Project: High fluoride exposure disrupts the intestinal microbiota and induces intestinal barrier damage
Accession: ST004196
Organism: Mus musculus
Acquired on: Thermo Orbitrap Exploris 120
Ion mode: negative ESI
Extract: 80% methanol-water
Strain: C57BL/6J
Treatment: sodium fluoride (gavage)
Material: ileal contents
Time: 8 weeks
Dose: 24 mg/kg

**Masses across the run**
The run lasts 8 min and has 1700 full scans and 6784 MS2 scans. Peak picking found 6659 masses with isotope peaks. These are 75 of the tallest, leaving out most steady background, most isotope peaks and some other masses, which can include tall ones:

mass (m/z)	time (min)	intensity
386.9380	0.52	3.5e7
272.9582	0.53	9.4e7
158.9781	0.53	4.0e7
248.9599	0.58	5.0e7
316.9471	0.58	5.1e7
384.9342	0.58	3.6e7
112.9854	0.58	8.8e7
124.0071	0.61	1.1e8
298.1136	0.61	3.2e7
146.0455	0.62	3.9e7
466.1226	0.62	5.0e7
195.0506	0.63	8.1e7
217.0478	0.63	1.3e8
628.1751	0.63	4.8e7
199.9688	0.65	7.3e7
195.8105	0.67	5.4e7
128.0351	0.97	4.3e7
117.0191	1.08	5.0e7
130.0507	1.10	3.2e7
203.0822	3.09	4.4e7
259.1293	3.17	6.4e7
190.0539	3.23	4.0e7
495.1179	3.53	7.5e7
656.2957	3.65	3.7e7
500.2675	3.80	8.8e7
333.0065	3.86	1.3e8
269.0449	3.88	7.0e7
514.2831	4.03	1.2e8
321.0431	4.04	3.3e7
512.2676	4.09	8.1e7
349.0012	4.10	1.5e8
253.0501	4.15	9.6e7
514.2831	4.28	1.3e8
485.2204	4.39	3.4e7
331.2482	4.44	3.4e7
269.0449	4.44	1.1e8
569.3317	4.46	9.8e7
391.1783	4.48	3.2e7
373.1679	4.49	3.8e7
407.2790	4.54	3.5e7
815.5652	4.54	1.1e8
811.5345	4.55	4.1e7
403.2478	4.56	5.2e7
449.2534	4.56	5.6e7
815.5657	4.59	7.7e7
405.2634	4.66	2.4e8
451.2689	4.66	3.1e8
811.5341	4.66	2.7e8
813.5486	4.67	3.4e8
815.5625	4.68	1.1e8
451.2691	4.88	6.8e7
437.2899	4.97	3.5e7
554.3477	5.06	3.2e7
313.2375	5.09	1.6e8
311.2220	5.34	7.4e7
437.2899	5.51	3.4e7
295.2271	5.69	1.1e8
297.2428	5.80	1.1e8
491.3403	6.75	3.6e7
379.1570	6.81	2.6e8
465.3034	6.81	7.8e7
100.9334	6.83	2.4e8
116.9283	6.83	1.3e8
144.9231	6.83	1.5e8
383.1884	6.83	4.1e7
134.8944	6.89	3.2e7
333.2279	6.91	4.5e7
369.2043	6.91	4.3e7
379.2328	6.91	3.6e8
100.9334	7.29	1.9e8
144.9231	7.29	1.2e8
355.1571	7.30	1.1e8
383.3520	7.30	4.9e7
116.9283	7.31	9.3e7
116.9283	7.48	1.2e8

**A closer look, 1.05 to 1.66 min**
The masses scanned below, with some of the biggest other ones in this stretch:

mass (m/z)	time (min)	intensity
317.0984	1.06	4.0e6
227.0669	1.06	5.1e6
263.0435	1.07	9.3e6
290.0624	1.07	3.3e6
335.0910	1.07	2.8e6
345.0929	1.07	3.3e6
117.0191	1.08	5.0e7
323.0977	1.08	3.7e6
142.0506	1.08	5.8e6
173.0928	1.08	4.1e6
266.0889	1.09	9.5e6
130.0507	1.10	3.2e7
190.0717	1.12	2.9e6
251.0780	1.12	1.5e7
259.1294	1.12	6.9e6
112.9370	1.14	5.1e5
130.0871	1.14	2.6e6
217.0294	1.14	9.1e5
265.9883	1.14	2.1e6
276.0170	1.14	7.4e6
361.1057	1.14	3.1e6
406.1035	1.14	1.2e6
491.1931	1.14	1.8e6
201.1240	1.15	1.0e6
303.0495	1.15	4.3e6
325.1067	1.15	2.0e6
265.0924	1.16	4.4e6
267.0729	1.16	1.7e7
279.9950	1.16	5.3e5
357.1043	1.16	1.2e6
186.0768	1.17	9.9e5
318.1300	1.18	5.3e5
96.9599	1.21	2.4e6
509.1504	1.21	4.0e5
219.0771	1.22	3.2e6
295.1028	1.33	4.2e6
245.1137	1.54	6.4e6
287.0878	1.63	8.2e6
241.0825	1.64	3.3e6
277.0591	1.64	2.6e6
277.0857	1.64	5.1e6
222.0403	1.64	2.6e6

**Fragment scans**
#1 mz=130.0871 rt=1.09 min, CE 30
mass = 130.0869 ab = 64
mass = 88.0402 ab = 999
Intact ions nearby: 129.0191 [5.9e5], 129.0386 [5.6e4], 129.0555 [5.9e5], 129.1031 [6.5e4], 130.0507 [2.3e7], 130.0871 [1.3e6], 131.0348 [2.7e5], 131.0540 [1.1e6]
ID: The ion is C6H12NO2-. May be an in-source fragment. Estimated probability 0.98.
Peaks: 130.0869 C6H12NO2- (precursor); 88.0402 C3H6NO2-

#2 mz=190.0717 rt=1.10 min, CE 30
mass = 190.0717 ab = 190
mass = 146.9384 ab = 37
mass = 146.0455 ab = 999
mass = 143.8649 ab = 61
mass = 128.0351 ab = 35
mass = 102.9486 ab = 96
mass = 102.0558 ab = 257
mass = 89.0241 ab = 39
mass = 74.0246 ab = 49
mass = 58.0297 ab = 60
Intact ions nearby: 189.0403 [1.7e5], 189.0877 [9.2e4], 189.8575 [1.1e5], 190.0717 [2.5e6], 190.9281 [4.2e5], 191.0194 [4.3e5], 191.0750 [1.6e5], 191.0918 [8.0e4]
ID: Tentatively N-lactoylthreonine, CC(O)C(=O)NC(C(=O)O)C(C)O (C7H13NO5, [M-H]-). Estimated probability 0.66. Likely class: Carboxylic acids and derivatives.
Ranked candidates for C7H13NO5 [M-H]-: N-lactoylthreonine, CC(O)C(=O)NC(C(=O)O)C(C)O: 0.66; none of these: 0.34
Peaks: 190.0717 C7H12NO5- (precursor); 146.0455 C5H8NO4-; 102.0558 C4H8NO2-; 74.0246 C2H4NO2-; 58.0297 C2H4NO-

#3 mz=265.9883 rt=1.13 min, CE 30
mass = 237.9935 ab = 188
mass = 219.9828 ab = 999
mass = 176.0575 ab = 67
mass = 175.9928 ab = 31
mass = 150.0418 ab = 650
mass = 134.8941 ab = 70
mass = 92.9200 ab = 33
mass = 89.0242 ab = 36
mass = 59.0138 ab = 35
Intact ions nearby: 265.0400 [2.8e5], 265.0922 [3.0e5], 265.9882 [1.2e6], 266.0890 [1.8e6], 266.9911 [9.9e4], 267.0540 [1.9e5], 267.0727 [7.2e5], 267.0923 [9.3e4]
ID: Precursor loses CH2O2 to 219.9828. The spectrum may be mixed.

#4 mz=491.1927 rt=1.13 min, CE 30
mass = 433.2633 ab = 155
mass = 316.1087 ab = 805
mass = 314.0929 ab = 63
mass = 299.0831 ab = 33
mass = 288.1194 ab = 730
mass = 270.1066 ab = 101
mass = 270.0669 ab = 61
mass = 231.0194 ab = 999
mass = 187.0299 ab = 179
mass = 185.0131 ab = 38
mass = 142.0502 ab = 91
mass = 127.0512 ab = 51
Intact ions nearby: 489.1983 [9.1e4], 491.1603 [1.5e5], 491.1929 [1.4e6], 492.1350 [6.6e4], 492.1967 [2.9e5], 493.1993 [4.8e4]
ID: Fragments with one fitting formula: 142.0502 C6H8NO3-, 127.0512 C5H7N2O2-.

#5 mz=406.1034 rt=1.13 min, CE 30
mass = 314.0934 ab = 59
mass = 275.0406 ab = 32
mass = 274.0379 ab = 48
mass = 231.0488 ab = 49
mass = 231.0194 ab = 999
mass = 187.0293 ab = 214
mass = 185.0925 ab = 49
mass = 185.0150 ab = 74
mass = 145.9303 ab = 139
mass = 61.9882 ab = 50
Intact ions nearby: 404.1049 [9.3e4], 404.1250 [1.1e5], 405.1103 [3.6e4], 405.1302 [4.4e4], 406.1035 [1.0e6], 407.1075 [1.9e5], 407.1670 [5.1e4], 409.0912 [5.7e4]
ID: Tentative formulas, best first: C21H16N3O6-, score 0.75.

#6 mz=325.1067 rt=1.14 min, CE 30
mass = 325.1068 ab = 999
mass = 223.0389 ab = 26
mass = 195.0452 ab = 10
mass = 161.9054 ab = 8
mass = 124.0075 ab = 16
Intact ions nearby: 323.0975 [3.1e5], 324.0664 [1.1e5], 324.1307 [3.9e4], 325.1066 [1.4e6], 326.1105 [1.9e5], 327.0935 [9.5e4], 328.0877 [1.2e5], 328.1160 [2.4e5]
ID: Likely CC(C)(CO)C(O)C(=O)NCCC(=O)NCCS(=O)(=O)O (C11H22N2O7S, [M-H]-). Estimated probability 0.78.
Ranked candidates for C11H22N2O7S [M-H]-: CC(C)(CO)C(O)C(=O)NCCC(=O)NCCS(=O)(=O)O: 0.78; none of these: 0.22
Peaks: 325.1068 C11H21N2O7S- (precursor); 223.0389 C6H11N2O5S-; 124.0075 C2H6NO3S- taurine

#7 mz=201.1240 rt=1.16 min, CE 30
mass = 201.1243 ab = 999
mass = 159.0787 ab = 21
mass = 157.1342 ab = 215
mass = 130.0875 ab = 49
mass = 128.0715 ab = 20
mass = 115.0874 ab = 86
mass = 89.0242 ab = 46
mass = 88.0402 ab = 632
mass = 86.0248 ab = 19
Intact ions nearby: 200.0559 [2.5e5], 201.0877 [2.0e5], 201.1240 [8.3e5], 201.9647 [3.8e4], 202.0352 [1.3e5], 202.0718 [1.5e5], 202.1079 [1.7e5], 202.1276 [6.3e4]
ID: The ion is C9H17N2O3-. Estimated probability 1.00. Likely class: Carboxylic acids and derivatives.
Peaks: 201.1243 C9H17N2O3- (precursor); 157.1342 C8H17N2O-; 130.0875 C6H12NO2-; 115.0874 C5H11N2O-; 89.0242 C3H5O3-; 88.0402 C3H6NO2-

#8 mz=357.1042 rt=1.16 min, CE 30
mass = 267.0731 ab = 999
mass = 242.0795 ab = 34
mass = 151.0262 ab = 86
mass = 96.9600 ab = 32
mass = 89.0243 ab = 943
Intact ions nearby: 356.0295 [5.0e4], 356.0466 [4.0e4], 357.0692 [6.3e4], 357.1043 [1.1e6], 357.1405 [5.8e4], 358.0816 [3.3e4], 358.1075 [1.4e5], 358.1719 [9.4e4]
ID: Tentative formulas, best first: C13H17N4O8-, score 0.82. Top candidate: [M-H]- of C13H18N4O8. If C13H17N4O8-: assigned product ions: 267.0731 C10H11N4O5-, 151.0262 C5H3N4O2-, 89.0243 C3H5O3-.

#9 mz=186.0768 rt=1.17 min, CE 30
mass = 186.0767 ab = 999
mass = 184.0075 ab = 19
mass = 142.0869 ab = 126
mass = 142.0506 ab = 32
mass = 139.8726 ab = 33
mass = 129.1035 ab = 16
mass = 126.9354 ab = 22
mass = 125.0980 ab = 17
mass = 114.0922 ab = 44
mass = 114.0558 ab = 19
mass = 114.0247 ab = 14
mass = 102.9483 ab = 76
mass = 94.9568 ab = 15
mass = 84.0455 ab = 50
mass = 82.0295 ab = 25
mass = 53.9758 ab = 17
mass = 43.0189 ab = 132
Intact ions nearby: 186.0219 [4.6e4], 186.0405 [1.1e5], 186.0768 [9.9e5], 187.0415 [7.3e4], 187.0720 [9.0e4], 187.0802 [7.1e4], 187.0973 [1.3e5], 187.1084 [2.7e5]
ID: The ion is C8H12NO4-. May be an in-source fragment. Estimated probability 0.97.
Peaks: 186.0767 C8H12NO4- (precursor); 142.0869 C7H12NO2-; 142.0506 C6H8NO3-; 114.0922 C6H12NO-; 114.0558 C5H8NO2-; 84.0455 C4H6NO-; 82.0295 C4H4NO-; 43.0189 C2H3O-

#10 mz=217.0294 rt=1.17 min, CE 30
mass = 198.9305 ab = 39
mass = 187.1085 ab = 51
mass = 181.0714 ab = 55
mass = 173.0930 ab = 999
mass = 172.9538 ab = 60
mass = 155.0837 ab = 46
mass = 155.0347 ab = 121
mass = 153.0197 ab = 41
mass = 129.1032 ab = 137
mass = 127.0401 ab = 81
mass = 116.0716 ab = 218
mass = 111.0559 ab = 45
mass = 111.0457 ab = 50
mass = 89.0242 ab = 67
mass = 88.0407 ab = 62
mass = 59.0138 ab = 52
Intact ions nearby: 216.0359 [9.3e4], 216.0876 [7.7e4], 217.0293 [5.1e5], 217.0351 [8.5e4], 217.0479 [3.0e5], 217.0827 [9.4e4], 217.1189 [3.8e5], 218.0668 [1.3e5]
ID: Fragments with one fitting formula: 155.0347 C7H7O4-, 127.0401 C6H7O3-, 89.0242 C3H5O3-, 88.0407 C3H6NO2-, 59.0138 C2H3O2-. The spectrum may be mixed.

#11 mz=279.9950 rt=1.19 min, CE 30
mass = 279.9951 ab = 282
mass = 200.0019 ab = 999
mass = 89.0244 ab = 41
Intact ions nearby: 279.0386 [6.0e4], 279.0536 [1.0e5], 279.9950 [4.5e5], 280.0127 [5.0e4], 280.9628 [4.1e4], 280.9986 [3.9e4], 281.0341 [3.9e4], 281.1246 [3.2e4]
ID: Likely formula C8H11NO6S2 ([M-H]-, ion C8H10NO6S2-). Estimated probability 0.99. Likely class: Benzene and substituted derivatives.
Peaks: 279.9951 C8H10NO6S2- (precursor); 200.0019 C7H6NO4S-; 89.0244 C3H5O3-

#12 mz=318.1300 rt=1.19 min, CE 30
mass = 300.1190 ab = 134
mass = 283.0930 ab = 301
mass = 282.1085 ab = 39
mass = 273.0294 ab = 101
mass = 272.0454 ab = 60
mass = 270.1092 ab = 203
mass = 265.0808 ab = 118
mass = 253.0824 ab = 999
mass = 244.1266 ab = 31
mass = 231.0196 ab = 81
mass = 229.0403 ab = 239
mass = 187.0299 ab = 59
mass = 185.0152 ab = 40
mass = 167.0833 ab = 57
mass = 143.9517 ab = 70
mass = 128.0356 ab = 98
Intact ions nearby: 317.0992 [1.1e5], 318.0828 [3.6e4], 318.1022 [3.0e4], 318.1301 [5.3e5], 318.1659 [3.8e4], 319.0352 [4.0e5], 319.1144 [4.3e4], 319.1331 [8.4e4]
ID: Likely formula C12H21N3O7 ([M-H]-, ion C12H20N3O7-). Estimated probability 0.99. Likely class: Polypeptides.
Ranked candidates for C12H21N3O7 [M-H]-: Asp-Ser-Val, CC(C)C(NC(=O)C(CO)NC(=O)C(N)CC(=O)O)C(=O)O: 0.35; none of these: 0.65
Peaks: 300.1190 C12H18N3O6-; 283.0930 C12H15N2O6-; 270.1092 C11H16N3O5-; 253.0824 C11H13N2O5-; 128.0356 C5H6NO3-

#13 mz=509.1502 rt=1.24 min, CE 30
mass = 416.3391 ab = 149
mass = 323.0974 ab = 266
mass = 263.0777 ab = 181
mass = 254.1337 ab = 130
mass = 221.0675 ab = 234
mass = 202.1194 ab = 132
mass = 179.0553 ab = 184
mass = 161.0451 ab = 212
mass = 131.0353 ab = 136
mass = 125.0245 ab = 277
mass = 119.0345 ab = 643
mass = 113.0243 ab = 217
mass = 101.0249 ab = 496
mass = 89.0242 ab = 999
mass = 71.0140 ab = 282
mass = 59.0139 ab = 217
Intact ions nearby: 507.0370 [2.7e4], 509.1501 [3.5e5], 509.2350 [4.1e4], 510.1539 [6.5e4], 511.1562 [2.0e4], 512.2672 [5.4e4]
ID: The ion is C20H29O15-. Estimated probability 1.00.
Peaks: 323.0974 C12H19O10-; 263.0777 C10H15O8-; 179.0553 C6H11O6-; 161.0451 C6H9O5-; 131.0353 C5H7O4-; 125.0245 C6H5O3-; 119.0345 C4H7O4-; 113.0243 C5H5O3-; 101.0249 C4H5O3-; 89.0242 C3H5O3-; 71.0140 C3H3O2-; 59.0139 C2H3O2-

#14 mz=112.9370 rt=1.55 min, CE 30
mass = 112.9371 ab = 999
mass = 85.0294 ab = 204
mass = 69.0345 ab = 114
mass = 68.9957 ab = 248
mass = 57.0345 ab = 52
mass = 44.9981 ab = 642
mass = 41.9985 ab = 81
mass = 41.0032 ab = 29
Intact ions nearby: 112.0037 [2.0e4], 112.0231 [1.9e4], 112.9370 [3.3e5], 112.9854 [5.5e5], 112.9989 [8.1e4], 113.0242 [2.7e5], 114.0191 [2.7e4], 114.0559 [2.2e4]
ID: Not annotated. The spectrum may be mixed.

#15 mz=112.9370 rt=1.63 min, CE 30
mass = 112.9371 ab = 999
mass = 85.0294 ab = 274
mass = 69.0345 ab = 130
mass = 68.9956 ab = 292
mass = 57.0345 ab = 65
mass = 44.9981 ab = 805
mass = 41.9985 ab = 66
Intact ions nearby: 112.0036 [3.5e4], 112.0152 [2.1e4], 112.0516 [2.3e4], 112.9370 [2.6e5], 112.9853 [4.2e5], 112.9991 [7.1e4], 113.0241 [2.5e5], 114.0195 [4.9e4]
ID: Unassigned. The spectrum may be mixed.

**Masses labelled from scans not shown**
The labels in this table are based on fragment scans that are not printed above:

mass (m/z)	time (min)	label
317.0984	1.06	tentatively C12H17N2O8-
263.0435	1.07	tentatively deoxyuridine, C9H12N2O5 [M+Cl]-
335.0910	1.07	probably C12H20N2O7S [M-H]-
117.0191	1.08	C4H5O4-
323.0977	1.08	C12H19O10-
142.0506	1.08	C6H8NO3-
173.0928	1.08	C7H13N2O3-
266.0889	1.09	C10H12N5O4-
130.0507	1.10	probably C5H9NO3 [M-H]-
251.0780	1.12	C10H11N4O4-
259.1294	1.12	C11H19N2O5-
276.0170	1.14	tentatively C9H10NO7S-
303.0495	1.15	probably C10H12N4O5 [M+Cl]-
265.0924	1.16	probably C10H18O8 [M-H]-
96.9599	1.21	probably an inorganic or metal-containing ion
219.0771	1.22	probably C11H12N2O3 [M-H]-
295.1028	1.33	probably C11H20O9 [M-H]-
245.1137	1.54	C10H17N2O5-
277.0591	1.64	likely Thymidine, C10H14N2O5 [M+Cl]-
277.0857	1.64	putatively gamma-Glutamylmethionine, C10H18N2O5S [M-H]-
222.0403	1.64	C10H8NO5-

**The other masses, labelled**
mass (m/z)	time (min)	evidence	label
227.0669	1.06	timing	probably [M-H]- of the molecule that gives 263.0435 (tentatively deoxyuridine)
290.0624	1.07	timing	probably [M+NO3]- of the molecule that gives 263.0435 (tentatively deoxyuridine)
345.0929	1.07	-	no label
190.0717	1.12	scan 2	tentatively N-lactoylthreonine, C7H13NO5 [M-H]-
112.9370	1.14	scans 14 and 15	no label
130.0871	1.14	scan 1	C6H12NO2-
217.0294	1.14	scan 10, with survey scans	probably an isotope peak of 215.0324
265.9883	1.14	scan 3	no label
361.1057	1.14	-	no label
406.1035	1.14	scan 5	no label
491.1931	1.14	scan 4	no label
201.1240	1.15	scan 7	C9H17N2O3-
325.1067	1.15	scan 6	likely CC(C)(CO)C(O)C(=O)NCCC(=O)NCCS(=O)(=O)O, C11H22N2O7S [M-H]-
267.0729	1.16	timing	probably [M-H]- of the molecule that gives 303.0495 (C10H12N4O5)
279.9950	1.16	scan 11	probably C8H11NO6S2 [M-H]-
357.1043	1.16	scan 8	no label
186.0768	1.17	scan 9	C8H12NO4-
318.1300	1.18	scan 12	probably C12H21N3O7 [M-H]-
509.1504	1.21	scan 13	C20H29O15-
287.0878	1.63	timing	probably [M+HCOO]- of the molecule that gives 277.0591 (likely Thymidine)
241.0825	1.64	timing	probably [M-H]- of the molecule that gives 277.0591 (likely Thymidine)

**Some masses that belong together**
- At 1.07 min, 3 masses probably come from one molecule, tentatively deoxyuridine (C9H12N2O5): 263.0435 [M+Cl]-, 227.0669 [M-H]- and 290.0624 [M+NO3]-.
- At 1.15 min, 2 masses probably come from one molecule, C10H12N4O5: 303.0495 [M+Cl]- and 267.0729 [M-H]-.
- At 1.64 min, 3 masses probably come from one molecule, likely Thymidine (C10H14N2O5): 277.0591 [M+Cl]-, 241.0825 [M-H]- and 287.0878 [M+HCOO]-.